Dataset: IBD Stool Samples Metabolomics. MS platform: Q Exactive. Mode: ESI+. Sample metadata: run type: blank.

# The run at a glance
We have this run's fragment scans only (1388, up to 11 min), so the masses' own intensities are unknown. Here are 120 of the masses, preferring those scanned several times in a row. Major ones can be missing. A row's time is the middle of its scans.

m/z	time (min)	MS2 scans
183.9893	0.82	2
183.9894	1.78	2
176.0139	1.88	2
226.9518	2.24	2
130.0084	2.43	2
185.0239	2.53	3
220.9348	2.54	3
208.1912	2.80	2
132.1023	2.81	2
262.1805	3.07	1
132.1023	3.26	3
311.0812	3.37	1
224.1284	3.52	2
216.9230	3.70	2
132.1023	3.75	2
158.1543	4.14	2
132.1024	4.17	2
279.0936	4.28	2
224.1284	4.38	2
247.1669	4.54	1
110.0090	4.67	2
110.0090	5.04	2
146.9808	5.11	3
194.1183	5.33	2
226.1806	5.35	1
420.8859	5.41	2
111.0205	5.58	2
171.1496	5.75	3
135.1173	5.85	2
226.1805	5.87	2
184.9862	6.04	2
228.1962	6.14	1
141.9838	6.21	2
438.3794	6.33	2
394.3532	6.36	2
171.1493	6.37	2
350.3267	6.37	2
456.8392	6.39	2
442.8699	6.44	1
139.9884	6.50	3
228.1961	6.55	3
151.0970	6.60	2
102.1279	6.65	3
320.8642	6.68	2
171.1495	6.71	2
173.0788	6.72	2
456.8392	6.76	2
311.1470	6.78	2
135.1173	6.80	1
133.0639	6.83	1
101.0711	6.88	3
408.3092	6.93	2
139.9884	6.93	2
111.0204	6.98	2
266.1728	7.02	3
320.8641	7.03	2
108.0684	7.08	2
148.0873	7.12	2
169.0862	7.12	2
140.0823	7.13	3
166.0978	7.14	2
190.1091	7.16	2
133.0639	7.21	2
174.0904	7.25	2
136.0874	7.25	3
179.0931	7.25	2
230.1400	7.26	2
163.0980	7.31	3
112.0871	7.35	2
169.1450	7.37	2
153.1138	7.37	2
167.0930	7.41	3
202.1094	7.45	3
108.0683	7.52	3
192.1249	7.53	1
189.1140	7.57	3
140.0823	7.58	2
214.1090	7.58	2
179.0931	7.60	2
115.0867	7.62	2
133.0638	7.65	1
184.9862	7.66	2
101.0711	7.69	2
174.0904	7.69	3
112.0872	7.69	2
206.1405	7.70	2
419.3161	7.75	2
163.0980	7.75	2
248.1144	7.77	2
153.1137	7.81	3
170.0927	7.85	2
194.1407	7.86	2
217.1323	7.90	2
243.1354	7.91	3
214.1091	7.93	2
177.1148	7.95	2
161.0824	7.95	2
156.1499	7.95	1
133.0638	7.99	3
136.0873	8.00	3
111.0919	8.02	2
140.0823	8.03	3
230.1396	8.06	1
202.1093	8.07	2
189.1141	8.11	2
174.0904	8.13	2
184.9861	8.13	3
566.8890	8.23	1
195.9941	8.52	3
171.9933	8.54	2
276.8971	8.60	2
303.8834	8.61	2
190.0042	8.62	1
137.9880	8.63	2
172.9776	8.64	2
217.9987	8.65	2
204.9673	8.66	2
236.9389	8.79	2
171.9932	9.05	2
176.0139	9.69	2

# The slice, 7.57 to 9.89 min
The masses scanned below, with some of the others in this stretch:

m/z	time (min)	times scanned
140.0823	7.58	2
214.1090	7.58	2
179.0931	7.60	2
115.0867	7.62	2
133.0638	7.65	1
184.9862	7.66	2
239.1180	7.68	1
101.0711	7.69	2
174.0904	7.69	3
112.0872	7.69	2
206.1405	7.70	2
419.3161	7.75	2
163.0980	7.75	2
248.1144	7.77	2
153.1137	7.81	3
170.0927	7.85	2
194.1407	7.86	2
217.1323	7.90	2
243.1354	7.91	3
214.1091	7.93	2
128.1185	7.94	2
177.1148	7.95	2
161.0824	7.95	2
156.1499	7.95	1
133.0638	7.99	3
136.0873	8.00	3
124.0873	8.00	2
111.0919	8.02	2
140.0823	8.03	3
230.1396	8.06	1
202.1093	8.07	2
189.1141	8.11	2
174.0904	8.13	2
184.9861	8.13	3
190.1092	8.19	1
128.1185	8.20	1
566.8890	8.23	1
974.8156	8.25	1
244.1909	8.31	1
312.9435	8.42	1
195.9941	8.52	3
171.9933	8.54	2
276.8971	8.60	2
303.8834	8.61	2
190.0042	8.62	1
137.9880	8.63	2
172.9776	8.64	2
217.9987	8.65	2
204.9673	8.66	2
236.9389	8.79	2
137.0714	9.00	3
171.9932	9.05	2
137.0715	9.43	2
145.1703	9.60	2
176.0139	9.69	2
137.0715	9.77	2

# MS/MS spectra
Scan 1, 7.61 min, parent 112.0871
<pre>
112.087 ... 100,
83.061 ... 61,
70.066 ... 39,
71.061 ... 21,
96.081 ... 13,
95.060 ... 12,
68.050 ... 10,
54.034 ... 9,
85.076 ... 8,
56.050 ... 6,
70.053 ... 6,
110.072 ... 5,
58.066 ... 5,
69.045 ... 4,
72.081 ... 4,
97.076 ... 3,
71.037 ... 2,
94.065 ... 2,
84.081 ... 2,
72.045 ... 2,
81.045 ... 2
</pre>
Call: Composition C5H10N3+; not identified further.
Peak formulas, by exact mass:
  112.087 C5H10N3+ precursor
  95.060 C5H7N2+ (loss of NH3)
  85.076 C4H9N2+ (loss of HCN)
  83.061 C4H7N2+ (loss of CH3N)
  72.081 C4H10N+ (loss of CN2)
  71.061 C3H7N2+ (loss of C2H3N)
  70.066 C4H8N+ (loss of CH2N2)
  69.045 C3H5N2+ (loss of C2H5N)
  68.050 C4H6N+ (loss of CH4N2)
  58.066 C3H8N+ (loss of C2H2N2)
  56.050 C3H6N+ (loss of C2H4N2)
  54.034 C3H4N+ (loss of C2H6N2)

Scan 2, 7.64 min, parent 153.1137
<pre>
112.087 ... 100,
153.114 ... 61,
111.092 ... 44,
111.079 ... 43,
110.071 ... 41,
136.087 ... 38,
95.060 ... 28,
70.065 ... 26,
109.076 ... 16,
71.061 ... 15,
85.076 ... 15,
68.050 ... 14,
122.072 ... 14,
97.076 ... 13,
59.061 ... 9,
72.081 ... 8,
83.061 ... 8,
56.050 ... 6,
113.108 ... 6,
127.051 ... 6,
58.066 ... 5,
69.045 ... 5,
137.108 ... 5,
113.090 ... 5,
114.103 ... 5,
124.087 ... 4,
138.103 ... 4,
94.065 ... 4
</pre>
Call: Composition C7H13N4+; not identified further.
Peak formulas, by exact mass:
  153.114 C7H13N4+ precursor
  136.087 C7H10N3+ (loss of NH3)
  124.087 C6H10N3+ (loss of CH3N)
  122.072 C6H8N3+ (loss of CH5N)
  114.103 C5H12N3+ (loss of C2HN)
  113.108 C6H13N2+ (loss of CN2)
  112.087 C5H10N3+ (loss of C2H3N)
  111.092 C6H11N2+ (loss of CH2N2)
  110.071 C5H8N3+ (loss of C2H5N)
  109.076 C6H9N2+ (loss of CH4N2)
  97.076 C5H9N2+ (loss of C2H4N2)
  95.060 C5H7N2+ (loss of C2H6N2)
  94.065 C6H8N+ (loss of CH5N3)
  85.076 C4H9N2+ (loss of C3H4N2)
  83.061 C4H7N2+ (loss of C3H6N2)
  72.081 C4H10N+ (loss of C3H3N3)
  71.061 C3H7N2+ (loss of C4H6N2)
  70.065 C4H8N+ (loss of C3H5N3)
  69.045 C3H5N2+ (loss of C4H8N2)
  68.050 C4H6N+ (loss of C3H7N3)
  59.061 C2H7N2+ (loss of C5H6N2)
  58.066 C3H8N+ (loss of C4H5N3)
  56.050 C3H6N+ (loss of C4H7N3)

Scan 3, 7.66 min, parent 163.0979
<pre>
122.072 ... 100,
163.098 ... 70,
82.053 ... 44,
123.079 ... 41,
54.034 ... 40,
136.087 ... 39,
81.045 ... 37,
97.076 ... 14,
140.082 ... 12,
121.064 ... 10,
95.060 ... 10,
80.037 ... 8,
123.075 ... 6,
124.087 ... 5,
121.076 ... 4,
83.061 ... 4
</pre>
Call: Composition C8H11N4+; not identified further.
Peak formulas, by exact mass:
  163.098 C8H11N4+ precursor
  136.087 C7H10N3+ (loss of HCN)
  124.087 C6H10N3+ (loss of C2HN)
  123.079 C6H9N3+•
  122.072 C6H8N3+ (loss of C2H3N)
  121.076 C7H9N2+ (loss of CH2N2)
  121.064 C6H7N3+•
  97.076 C5H9N2+ (loss of C3H2N2)
  95.060 C5H7N2+ (loss of C3H4N2)
  81.045 C4H5N2+ (loss of C4H6N2)
  54.034 C3H4N+ (loss of C5H7N3)

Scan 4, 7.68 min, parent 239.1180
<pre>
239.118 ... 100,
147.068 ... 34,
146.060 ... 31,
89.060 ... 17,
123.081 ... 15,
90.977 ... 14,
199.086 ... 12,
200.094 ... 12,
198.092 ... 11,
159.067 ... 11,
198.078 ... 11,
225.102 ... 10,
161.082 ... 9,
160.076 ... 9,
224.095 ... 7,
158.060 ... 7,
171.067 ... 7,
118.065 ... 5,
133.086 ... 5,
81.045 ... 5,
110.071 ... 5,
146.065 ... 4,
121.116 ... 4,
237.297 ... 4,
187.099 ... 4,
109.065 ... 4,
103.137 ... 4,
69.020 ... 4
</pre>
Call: Composition C15H15N2O+; not identified further.
Peak formulas, by exact mass:
  239.118 C15H15N2O+ precursor
  225.102 C14H13N2O+ (loss of CH2)
  224.095 C14H12N2O+•
  198.092 C13H12NO+ (loss of C2H3N)
  198.078 C12H10N2O+•
  187.099 C12H13NO+•
  160.076 C10H10NO+ (loss of C5H5N)
  158.060 C10H8NO+ (loss of C5H7N)
  147.068 C9H9NO+•
  146.060 C9H8NO+ (loss of C6H7N)
  123.081 C8H11O+ (loss of C7H4N2)
  118.065 C8H8N+ (loss of C7H7NO)
  109.065 C7H9O+ (loss of C8H6N2)
  81.045 C4H5N2+ (loss of C11H10O)

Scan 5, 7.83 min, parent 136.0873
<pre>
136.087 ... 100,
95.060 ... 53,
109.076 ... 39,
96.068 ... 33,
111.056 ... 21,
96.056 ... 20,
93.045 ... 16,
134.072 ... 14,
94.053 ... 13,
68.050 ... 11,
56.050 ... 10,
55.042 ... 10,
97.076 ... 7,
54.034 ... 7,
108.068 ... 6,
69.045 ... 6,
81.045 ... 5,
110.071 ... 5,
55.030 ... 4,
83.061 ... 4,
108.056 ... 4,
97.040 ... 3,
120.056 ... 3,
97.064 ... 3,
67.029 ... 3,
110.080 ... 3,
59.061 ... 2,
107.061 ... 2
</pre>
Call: Composition C7H10N3+; not identified further.
Peak formulas, by exact mass:
  136.087 C7H10N3+ precursor
  120.056 C6H6N3+ (loss of CH4)
  110.071 C5H8N3+ (loss of C2H2)
  109.076 C6H9N2+ (loss of HCN)
  108.068 C6H8N2+•
  108.056 C5H6N3+ (loss of C2H4)
  107.061 C6H7N2+ (loss of CH3N)
  97.076 C5H9N2+ (loss of C2HN)
  96.056 C4H6N3+ (loss of C3H4)
  95.060 C5H7N2+ (loss of C2H3N)
  94.053 C5H6N2+•
  93.045 C5H5N2+ (loss of C2H5N)
  83.061 C4H7N2+ (loss of C3H3N)
  81.045 C4H5N2+ (loss of C3H5N)
  69.045 C3H5N2+ (loss of C4H5N)
  68.050 C4H6N+ (loss of C3H4N2)
  67.029 C3H3N2+ (loss of C4H7N)
  59.061 C2H7N2+ (loss of C5H3N)
  56.050 C3H6N+ (loss of C4H4N2)
  55.030 C2H3N2+ (loss of C5H7N)
  54.034 C3H4N+ (loss of C4H6N2)

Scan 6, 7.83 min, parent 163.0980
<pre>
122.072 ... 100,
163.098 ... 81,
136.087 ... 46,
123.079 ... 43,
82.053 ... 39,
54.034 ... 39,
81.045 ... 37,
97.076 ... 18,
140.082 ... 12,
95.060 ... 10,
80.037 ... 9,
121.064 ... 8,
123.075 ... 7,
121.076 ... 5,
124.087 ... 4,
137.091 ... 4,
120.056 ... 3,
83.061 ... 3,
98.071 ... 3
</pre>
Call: Composition C8H11N4+; not identified further.
Peak formulas, by exact mass:
  163.098 C8H11N4+ precursor
  136.087 C7H10N3+ (loss of HCN)
  123.079 C6H9N3+•
  122.072 C6H8N3+ (loss of C2H3N)
  121.076 C7H9N2+ (loss of CH2N2)
  97.076 C5H9N2+ (loss of C3H2N2)
  95.060 C5H7N2+ (loss of C3H4N2)
  81.045 C4H5N2+ (loss of C4H6N2)
  54.034 C3H4N+ (loss of C5H7N3)

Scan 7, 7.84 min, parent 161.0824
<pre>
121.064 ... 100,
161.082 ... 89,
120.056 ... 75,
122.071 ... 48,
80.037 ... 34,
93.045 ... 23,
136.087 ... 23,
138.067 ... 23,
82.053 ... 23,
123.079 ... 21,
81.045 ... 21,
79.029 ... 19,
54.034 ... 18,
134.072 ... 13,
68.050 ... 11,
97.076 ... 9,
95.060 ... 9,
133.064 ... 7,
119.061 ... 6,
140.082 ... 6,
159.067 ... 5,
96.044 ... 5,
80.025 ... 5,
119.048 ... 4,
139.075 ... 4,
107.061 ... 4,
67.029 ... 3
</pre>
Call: Composition C8H9N4+; not identified further.
Peak formulas, by exact mass:
  161.082 C8H9N4+ precursor
  134.072 C7H8N3+ (loss of HCN)
  122.071 C6H8N3+ (loss of C2HN)
  121.064 C6H7N3+•
  120.056 C6H6N3+ (loss of C2H3N)
  119.061 C7H7N2+ (loss of CH2N2)
  95.060 C5H7N2+ (loss of C3H2N2)
  93.045 C5H5N2+ (loss of C3H4N2)
  81.045 C4H5N2+ (loss of C4H4N2)
  80.037 C4H4N2+•
  80.025 C3H2N3+ (loss of C5H7N)
  79.029 C4H3N2+ (loss of C4H6N2)
  68.050 C4H6N+ (loss of C4H3N3)
  54.034 C3H4N+ (loss of C5H5N3)

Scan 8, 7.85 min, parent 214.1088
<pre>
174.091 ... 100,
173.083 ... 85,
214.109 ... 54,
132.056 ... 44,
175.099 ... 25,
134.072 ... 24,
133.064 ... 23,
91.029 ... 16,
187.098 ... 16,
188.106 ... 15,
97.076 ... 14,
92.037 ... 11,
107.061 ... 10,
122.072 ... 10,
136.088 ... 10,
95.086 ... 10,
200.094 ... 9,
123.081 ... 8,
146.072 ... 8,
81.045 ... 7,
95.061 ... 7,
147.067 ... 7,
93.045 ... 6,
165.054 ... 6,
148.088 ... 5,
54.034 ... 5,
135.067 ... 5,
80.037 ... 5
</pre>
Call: Composition C11H12N5+; not identified further.
Peak formulas, by exact mass:
  214.109 C11H12N5+ precursor
  200.094 C10H10N5+ (loss of CH2)
  188.106 C10H12N4+•
  187.098 C10H11N4+ (loss of HCN)
  175.099 C9H11N4+ (loss of C2HN)
  174.091 C9H10N4+•
  173.083 C9H9N4+ (loss of C2H3N)
  148.088 C8H10N3+ (loss of C3H2N2)
  147.067 C7H7N4+ (loss of C4H5N)
  146.072 C8H8N3+ (loss of C3H4N2)
  136.088 C7H10N3+ (loss of C4H2N2)
  134.072 C7H8N3+ (loss of C4H4N2)
  133.064 C7H7N3+•
  132.056 C7H6N3+ (loss of C4H6N2)
  122.072 C6H8N3+ (loss of C5H4N2)
  107.061 C6H7N2+ (loss of C5H5N3)
  97.076 C5H9N2+ (loss of C6H3N3)
  95.061 C5H7N2+ (loss of C6H5N3)
  93.045 C5H5N2+ (loss of C6H7N3)
  92.037 C5H4N2+•
  91.029 C5H3N2+ (loss of C6H9N3)
  81.045 C4H5N2+ (loss of C7H7N3)
  54.034 C3H4N+ (loss of C8H8N4)

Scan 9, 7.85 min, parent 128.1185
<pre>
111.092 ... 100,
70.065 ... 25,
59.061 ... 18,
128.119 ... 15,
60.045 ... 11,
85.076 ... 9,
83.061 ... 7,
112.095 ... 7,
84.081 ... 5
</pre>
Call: Composition C6H14N3+; not identified further.
Peak formulas, by exact mass:
  128.119 C6H14N3+ precursor
  111.092 C6H11N2+ (loss of NH3)
  85.076 C4H9N2+ (loss of C2H5N)
  84.081 C5H10N+ (loss of CH4N2)
  83.061 C4H7N2+ (loss of C2H7N)
  70.065 C4H8N+ (loss of C2H6N2)
  59.061 C2H7N2+ (loss of C4H7N)
Ranked candidates for C6H13N3 [M+H]+:
  0.10 2-(2-methyl-4,5-dihydroimidazol-1-yl)ethanamine, CC1=NCCN1CCN
  0.90 not listed

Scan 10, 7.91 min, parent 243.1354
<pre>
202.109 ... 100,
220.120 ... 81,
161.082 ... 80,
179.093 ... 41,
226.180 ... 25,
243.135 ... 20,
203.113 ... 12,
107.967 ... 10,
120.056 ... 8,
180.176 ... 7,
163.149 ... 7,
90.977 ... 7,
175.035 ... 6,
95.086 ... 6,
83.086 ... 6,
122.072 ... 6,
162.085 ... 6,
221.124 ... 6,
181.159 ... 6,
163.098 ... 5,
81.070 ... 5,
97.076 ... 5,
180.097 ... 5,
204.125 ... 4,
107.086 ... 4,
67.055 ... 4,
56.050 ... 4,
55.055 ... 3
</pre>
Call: Composition C12H15N6+; not identified further. Another ion of the same compound would help confirm this.
Peak formulas, by exact mass:
  243.135 C12H15N6+ precursor
  204.125 C10H14N5+ (loss of C2HN)
  202.109 C10H12N5+ (loss of C2H3N)
  163.098 C8H11N4+ (loss of C4H4N2)
  161.082 C8H9N4+ (loss of C4H6N2)
  122.072 C6H8N3+ (loss of C6H7N3)
  120.056 C6H6N3+ (loss of C6H9N3)
  107.086 C8H11+ (loss of C4H4N6)
  97.076 C5H9N2+ (loss of C7H6N4)
  95.086 C7H11+ (loss of C5H4N6)
  83.086 C6H11+ (loss of C6H4N6)
  81.070 C6H9+ (loss of C6H6N6)

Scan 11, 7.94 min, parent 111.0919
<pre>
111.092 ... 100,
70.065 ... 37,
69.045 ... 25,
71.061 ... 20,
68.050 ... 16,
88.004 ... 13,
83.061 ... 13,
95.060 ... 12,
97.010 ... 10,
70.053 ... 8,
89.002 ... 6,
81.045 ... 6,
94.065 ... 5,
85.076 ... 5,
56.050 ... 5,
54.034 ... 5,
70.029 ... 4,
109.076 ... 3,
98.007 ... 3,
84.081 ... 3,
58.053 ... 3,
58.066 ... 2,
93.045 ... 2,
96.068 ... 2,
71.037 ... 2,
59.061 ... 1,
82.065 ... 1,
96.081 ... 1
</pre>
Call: Composition C6H11N2+; not identified further.
Peak formulas, by exact mass:
  111.092 C6H11N2+ precursor
  95.060 C5H7N2+ (loss of CH4)
  94.065 C6H8N+ (loss of NH3)
  85.076 C4H9N2+ (loss of C2H2)
  84.081 C5H10N+ (loss of HCN)
  83.061 C4H7N2+ (loss of C2H4)
  81.045 C4H5N2+ (loss of C2H6)
  71.061 C3H7N2+ (loss of C3H4)
  70.065 C4H8N+ (loss of C2H3N)
  69.045 C3H5N2+ (loss of C3H6)
  68.050 C4H6N+ (loss of C2H5N)
  58.066 C3H8N+ (loss of C3H3N)
  56.050 C3H6N+ (loss of C3H5N)
  54.034 C3H4N+ (loss of C3H7N)

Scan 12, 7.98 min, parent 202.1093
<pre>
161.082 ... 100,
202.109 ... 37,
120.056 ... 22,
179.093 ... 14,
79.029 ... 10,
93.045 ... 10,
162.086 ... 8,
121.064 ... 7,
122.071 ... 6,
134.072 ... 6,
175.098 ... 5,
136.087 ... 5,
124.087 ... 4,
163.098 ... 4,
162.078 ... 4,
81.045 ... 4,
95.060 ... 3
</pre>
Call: Composition C10H12N5+; not identified further.
Peak formulas, by exact mass:
  202.109 C10H12N5+ precursor
  175.098 C9H11N4+ (loss of HCN)
  163.098 C8H11N4+ (loss of C2HN)
  161.082 C8H9N4+ (loss of C2H3N)
  136.087 C7H10N3+ (loss of C3H2N2)
  134.072 C7H8N3+ (loss of C3H4N2)
  124.087 C6H10N3+ (loss of C4H2N2)
  122.071 C6H8N3+ (loss of C4H4N2)
  120.056 C6H6N3+ (loss of C4H6N2)
  93.045 C5H5N2+ (loss of C5H7N3)
  79.029 C4H3N2+ (loss of C6H9N3)

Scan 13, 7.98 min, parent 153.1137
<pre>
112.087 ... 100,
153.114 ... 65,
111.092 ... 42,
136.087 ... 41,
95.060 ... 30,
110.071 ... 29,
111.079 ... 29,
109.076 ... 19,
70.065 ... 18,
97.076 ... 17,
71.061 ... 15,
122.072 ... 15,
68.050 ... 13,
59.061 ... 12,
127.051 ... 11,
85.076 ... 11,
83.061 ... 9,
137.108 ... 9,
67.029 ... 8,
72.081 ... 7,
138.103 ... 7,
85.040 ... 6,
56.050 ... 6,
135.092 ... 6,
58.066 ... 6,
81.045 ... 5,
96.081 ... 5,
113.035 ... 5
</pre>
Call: Composition C7H13N4+; not identified further.
Peak formulas, by exact mass:
  153.114 C7H13N4+ precursor
  136.087 C7H10N3+ (loss of NH3)
  122.072 C6H8N3+ (loss of CH5N)
  112.087 C5H10N3+ (loss of C2H3N)
  111.092 C6H11N2+ (loss of CH2N2)
  110.071 C5H8N3+ (loss of C2H5N)
  109.076 C6H9N2+ (loss of CH4N2)
  97.076 C5H9N2+ (loss of C2H4N2)
  96.081 C6H10N+ (loss of CH3N3)
  95.060 C5H7N2+ (loss of C2H6N2)
  85.076 C4H9N2+ (loss of C3H4N2)
  83.061 C4H7N2+ (loss of C3H6N2)
  81.045 C4H5N2+ (loss of C3H8N2)
  72.081 C4H10N+ (loss of C3H3N3)
  71.061 C3H7N2+ (loss of C4H6N2)
  70.065 C4H8N+ (loss of C3H5N3)
  68.050 C4H6N+ (loss of C3H7N3)
  67.029 C3H3N2+ (loss of C4H10N2)
  59.061 C2H7N2+ (loss of C5H6N2)
  58.066 C3H8N+ (loss of C4H5N3)
  56.050 C3H6N+ (loss of C4H7N3)

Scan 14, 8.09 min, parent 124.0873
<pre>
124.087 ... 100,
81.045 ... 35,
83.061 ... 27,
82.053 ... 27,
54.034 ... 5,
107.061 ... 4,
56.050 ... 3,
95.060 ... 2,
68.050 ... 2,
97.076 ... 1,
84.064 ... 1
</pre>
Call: Composition C6H10N3+; not identified further.
Peak formulas, by exact mass:
  124.087 C6H10N3+ precursor
  107.061 C6H7N2+ (loss of NH3)
  95.060 C5H7N2+ (loss of CH3N)
  83.061 C4H7N2+ (loss of C2H3N)
  81.045 C4H5N2+ (loss of C2H5N)
  68.050 C4H6N+ (loss of C2H4N2)
  56.050 C3H6N+ (loss of C3H4N2)
  54.034 C3H4N+ (loss of C3H6N2)

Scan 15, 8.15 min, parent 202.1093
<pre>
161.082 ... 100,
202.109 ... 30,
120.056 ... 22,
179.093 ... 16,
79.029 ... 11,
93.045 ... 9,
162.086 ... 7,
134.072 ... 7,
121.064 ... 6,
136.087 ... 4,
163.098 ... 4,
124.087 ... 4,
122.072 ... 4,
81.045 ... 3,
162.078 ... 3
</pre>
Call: Composition C10H12N5+; not identified further.
Peak formulas, by exact mass:
  202.109 C10H12N5+ precursor
  161.082 C8H9N4+ (loss of C2H3N)
  136.087 C7H10N3+ (loss of C3H2N2)
  134.072 C7H8N3+ (loss of C3H4N2)
  120.056 C6H6N3+ (loss of C4H6N2)
  93.045 C5H5N2+ (loss of C5H7N3)
  79.029 C4H3N2+ (loss of C6H9N3)

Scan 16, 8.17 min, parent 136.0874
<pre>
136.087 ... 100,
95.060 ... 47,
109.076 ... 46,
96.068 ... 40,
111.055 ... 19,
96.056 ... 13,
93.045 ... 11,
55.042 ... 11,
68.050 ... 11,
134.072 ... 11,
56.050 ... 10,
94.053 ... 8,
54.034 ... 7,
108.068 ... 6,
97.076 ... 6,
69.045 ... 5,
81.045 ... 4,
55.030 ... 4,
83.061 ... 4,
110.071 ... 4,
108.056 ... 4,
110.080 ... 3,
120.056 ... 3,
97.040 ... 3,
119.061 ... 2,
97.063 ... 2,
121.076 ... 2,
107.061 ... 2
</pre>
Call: Composition C7H10N3+; not identified further.
Peak formulas, by exact mass:
  136.087 C7H10N3+ precursor
  120.056 C6H6N3+ (loss of CH4)
  119.061 C7H7N2+ (loss of NH3)
  110.071 C5H8N3+ (loss of C2H2)
  109.076 C6H9N2+ (loss of HCN)
  108.068 C6H8N2+•
  108.056 C5H6N3+ (loss of C2H4)
  107.061 C6H7N2+ (loss of CH3N)
  97.076 C5H9N2+ (loss of C2HN)
  96.056 C4H6N3+ (loss of C3H4)
  95.060 C5H7N2+ (loss of C2H3N)
  94.053 C5H6N2+•
  93.045 C5H5N2+ (loss of C2H5N)
  83.061 C4H7N2+ (loss of C3H3N)
  81.045 C4H5N2+ (loss of C3H5N)
  69.045 C3H5N2+ (loss of C4H5N)
  68.050 C4H6N+ (loss of C3H4N2)
  56.050 C3H6N+ (loss of C4H4N2)
  55.030 C2H3N2+ (loss of C5H7N)
  54.034 C3H4N+ (loss of C4H6N2)

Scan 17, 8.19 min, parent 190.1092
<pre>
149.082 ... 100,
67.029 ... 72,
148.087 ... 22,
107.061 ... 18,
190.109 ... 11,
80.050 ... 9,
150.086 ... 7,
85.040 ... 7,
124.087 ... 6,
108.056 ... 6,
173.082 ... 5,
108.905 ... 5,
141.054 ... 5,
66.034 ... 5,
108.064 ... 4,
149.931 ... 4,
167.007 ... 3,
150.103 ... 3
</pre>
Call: Composition C9H12N5+; not identified further.
Peak formulas, by exact mass:
  190.109 C9H12N5+ precursor
  173.082 C9H9N4+ (loss of NH3)
  149.082 C7H9N4+ (loss of C2H3N)
  148.087 C8H10N3+ (loss of CH2N2)
  124.087 C6H10N3+ (loss of C3H2N2)
  108.056 C5H6N3+ (loss of C4H6N2)
  107.061 C6H7N2+ (loss of C3H5N3)
  80.050 C5H6N+ (loss of C4H6N4)
  67.029 C3H3N2+ (loss of C6H9N3)
  66.034 C4H4N+ (loss of C5H8N4)

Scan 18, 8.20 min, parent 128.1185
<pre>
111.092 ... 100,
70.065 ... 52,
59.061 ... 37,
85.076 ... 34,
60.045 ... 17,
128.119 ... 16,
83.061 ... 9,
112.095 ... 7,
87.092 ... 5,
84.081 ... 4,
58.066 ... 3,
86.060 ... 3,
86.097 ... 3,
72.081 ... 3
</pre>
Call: Composition C6H14N3+; not identified further.
Peak formulas, by exact mass:
  128.119 C6H14N3+ precursor
  111.092 C6H11N2+ (loss of NH3)
  87.092 C4H11N2+ (loss of C2H3N)
  85.076 C4H9N2+ (loss of C2H5N)
  84.081 C5H10N+ (loss of CH4N2)
  83.061 C4H7N2+ (loss of C2H7N)
  70.065 C4H8N+ (loss of C2H6N2)
  59.061 C2H7N2+ (loss of C4H7N)
Ranked candidates for C6H13N3 [M+H]+:
  0.10 2-(2-methyl-4,5-dihydroimidazol-1-yl)ethanamine, CC1=NCCN1CCN
  0.90 not listed

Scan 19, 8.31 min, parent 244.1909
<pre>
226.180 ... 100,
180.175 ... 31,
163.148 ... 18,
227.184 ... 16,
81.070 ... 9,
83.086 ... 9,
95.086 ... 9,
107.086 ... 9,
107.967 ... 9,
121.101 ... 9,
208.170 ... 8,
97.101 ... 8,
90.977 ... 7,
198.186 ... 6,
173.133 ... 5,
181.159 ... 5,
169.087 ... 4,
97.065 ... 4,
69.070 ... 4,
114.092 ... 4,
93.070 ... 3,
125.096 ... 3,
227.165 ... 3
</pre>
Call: C13H26NO3+; most likely C13H25NO3 as [M+H]+. No structure assigned. Likely class: Fatty Acyls.
Peak formulas, by exact mass:
  226.180 C13H24NO2+ (loss of H2O)
  208.170 C13H22NO+ (loss of 2 H2O)
  198.186 C12H24NO+ (loss of CH2O2)
  181.159 C12H21O+ (loss of CH5NO2)
  180.175 C12H22N+ (loss of CH2O2 + H2O)
  173.133 C13H17+
  163.148 C12H19+
  121.101 C9H13+
  107.086 C8H11+
  97.101 C7H13+ (loss of C6H13NO3)
  97.065 C6H9O+ (loss of C7H17NO2)
  95.086 C7H11+ (loss of C6H15NO3)
  83.086 C6H11+ (loss of C7H15NO3)
  81.070 C6H9+ (loss of C7H17NO3)
Ranked candidates for C13H25NO3 [M+H]+:
  0.21 13-amino-13-oxotridecanoic acid, NC(=O)CCCCCCCCCCCC(=O)O (in silico)
  0.79 not listed

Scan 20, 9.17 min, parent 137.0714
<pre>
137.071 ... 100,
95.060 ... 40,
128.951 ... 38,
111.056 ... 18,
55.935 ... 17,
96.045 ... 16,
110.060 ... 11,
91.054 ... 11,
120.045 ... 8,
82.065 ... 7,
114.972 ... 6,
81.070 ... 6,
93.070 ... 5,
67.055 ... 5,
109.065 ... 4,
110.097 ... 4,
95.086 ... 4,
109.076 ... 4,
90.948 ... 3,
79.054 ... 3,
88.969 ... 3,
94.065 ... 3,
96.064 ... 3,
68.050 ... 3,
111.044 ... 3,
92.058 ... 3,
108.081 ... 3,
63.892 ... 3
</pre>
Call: Composition C7H9N2O+; not identified further.
Peak formulas, by exact mass:
  137.071 C7H9N2O+ precursor
  120.045 C7H6NO+ (loss of NH3)
  111.056 C5H7N2O+ (loss of C2H2)
  110.060 C6H8NO+ (loss of HCN)
  109.076 C6H9N2+ (loss of CO)
  96.045 C5H6NO+ (loss of C2H3N)
  95.060 C5H7N2+ (loss of C2H2O)
  94.065 C6H8N+ (loss of HNCO)
  82.065 C5H8N+ (loss of C2HNO)
  81.070 C6H9+ (loss of CN2O)
  79.054 C6H7+ (loss of CH2N2O)
  68.050 C4H6N+ (loss of C3H3NO)
  67.055 C5H7+ (loss of C2H2N2O)

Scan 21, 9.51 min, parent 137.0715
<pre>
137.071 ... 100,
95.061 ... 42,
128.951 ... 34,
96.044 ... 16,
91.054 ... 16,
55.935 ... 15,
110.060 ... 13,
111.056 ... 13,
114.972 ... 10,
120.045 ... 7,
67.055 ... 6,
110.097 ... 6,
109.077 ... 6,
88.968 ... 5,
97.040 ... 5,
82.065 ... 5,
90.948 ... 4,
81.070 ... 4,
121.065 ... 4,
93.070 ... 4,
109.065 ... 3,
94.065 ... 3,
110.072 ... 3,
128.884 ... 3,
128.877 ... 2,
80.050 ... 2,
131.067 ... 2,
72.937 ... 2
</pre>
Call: Composition C7H9N2O+; not identified further.
Peak formulas, by exact mass:
  137.071 C7H9N2O+ precursor
  120.045 C7H6NO+ (loss of NH3)
  111.056 C5H7N2O+ (loss of C2H2)
  110.060 C6H8NO+ (loss of HCN)
  109.077 C6H9N2+ (loss of CO)
  97.040 C4H5N2O+ (loss of C3H4)
  96.044 C5H6NO+ (loss of C2H3N)
  95.061 C5H7N2+ (loss of C2H2O)
  94.065 C6H8N+ (loss of HNCO)
  82.065 C5H8N+ (loss of C2HNO)
  81.070 C6H9+ (loss of CN2O)
  80.050 C5H6N+ (loss of C2H3NO)
  67.055 C5H7+ (loss of C2H2N2O)

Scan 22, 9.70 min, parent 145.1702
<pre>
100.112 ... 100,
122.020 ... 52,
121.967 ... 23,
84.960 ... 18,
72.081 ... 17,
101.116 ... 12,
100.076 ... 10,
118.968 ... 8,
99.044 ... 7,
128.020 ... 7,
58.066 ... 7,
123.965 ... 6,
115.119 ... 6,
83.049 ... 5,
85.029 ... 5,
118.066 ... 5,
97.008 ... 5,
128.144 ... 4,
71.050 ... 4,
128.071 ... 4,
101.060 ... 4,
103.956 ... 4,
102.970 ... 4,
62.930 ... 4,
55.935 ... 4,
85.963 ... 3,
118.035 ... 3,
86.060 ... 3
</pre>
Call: C8H21N2+; most likely C8H20N2 as [M+H]+. No structure assigned. Likely class: Organonitrogen compounds.
Peak formulas, by exact mass:
  128.144 C8H18N+ (loss of NH3)
  100.112 C6H14N+ (loss of C2H7N)
  72.081 C4H10N+ (loss of C4H11N)
  58.066 C3H8N+ (loss of C5H13N)

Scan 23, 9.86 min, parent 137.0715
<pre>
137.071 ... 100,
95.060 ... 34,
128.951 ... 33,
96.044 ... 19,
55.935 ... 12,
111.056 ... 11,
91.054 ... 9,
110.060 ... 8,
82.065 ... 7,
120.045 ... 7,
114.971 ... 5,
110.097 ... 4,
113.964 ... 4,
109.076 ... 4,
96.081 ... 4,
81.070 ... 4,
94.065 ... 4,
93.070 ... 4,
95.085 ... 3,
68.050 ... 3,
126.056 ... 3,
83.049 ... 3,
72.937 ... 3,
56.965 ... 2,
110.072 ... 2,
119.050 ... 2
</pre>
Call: Composition C7H9N2O+; not identified further.
Peak formulas, by exact mass:
  137.071 C7H9N2O+ precursor
  120.045 C7H6NO+ (loss of NH3)
  111.056 C5H7N2O+ (loss of C2H2)
  110.060 C6H8NO+ (loss of HCN)
  109.076 C6H9N2+ (loss of CO)
  96.044 C5H6NO+ (loss of C2H3N)
  95.060 C5H7N2+ (loss of C2H2O)
  94.065 C6H8N+ (loss of HNCO)
  83.049 C5H7O+ (loss of C2H2N2)
  82.065 C5H8N+ (loss of C2HNO)
  81.070 C6H9+ (loss of CN2O)
  68.050 C4H6N+ (loss of C3H3NO)

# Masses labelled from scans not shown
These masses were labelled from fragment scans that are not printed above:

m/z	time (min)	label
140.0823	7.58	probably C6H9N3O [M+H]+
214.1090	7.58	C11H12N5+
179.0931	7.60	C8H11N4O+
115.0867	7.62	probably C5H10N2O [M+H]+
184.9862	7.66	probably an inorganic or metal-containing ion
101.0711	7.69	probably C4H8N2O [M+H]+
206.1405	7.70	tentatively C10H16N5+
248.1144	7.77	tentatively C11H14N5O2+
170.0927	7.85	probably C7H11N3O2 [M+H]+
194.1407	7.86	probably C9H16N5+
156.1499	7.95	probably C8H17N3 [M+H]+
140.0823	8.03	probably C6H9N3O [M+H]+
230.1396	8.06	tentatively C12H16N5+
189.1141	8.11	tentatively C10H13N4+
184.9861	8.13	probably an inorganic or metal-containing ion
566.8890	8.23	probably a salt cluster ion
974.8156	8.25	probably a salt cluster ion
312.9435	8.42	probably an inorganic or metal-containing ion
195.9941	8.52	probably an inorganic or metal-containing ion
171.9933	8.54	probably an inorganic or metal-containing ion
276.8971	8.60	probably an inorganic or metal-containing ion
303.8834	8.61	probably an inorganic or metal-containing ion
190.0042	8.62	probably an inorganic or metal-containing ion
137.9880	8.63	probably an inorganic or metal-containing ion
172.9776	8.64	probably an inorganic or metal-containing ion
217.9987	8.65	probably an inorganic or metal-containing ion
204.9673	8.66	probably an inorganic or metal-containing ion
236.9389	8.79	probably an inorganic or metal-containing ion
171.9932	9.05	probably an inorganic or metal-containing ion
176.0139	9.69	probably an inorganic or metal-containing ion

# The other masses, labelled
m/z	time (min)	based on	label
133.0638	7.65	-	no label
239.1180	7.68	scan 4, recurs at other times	C15H15N2O+ (perhaps background, or a peak's tail)
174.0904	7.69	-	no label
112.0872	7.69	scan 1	C5H10N3+
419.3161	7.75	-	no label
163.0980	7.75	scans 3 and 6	C8H11N4+
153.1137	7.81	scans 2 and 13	C7H13N4+
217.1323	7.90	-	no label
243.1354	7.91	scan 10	probably C12H15N6+
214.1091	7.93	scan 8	C11H12N5+
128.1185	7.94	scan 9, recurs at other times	C6H14N3+ (perhaps background, or a peak's tail)
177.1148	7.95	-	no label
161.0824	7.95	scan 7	C8H9N4+
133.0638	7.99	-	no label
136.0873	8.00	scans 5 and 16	C7H10N3+
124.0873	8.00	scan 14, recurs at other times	C6H10N3+ (perhaps background, or a peak's tail)
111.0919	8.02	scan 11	C6H11N2+
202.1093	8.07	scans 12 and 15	C10H12N5+
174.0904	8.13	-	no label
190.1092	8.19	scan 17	C9H12N5+
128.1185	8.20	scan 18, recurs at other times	C6H14N3+ (perhaps background, or a peak's tail)
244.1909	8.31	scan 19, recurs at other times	probably C13H25NO3 [M+H]+ (perhaps background, or a peak's tail)
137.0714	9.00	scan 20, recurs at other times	C7H9N2O+ (perhaps background, or a peak's tail)
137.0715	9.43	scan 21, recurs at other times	C7H9N2O+ (perhaps background, or a peak's tail)
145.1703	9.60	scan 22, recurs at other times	probably C8H20N2 [M+H]+ (perhaps background, or a peak's tail)
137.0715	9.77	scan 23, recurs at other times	C7H9N2O+ (perhaps background, or a peak's tail)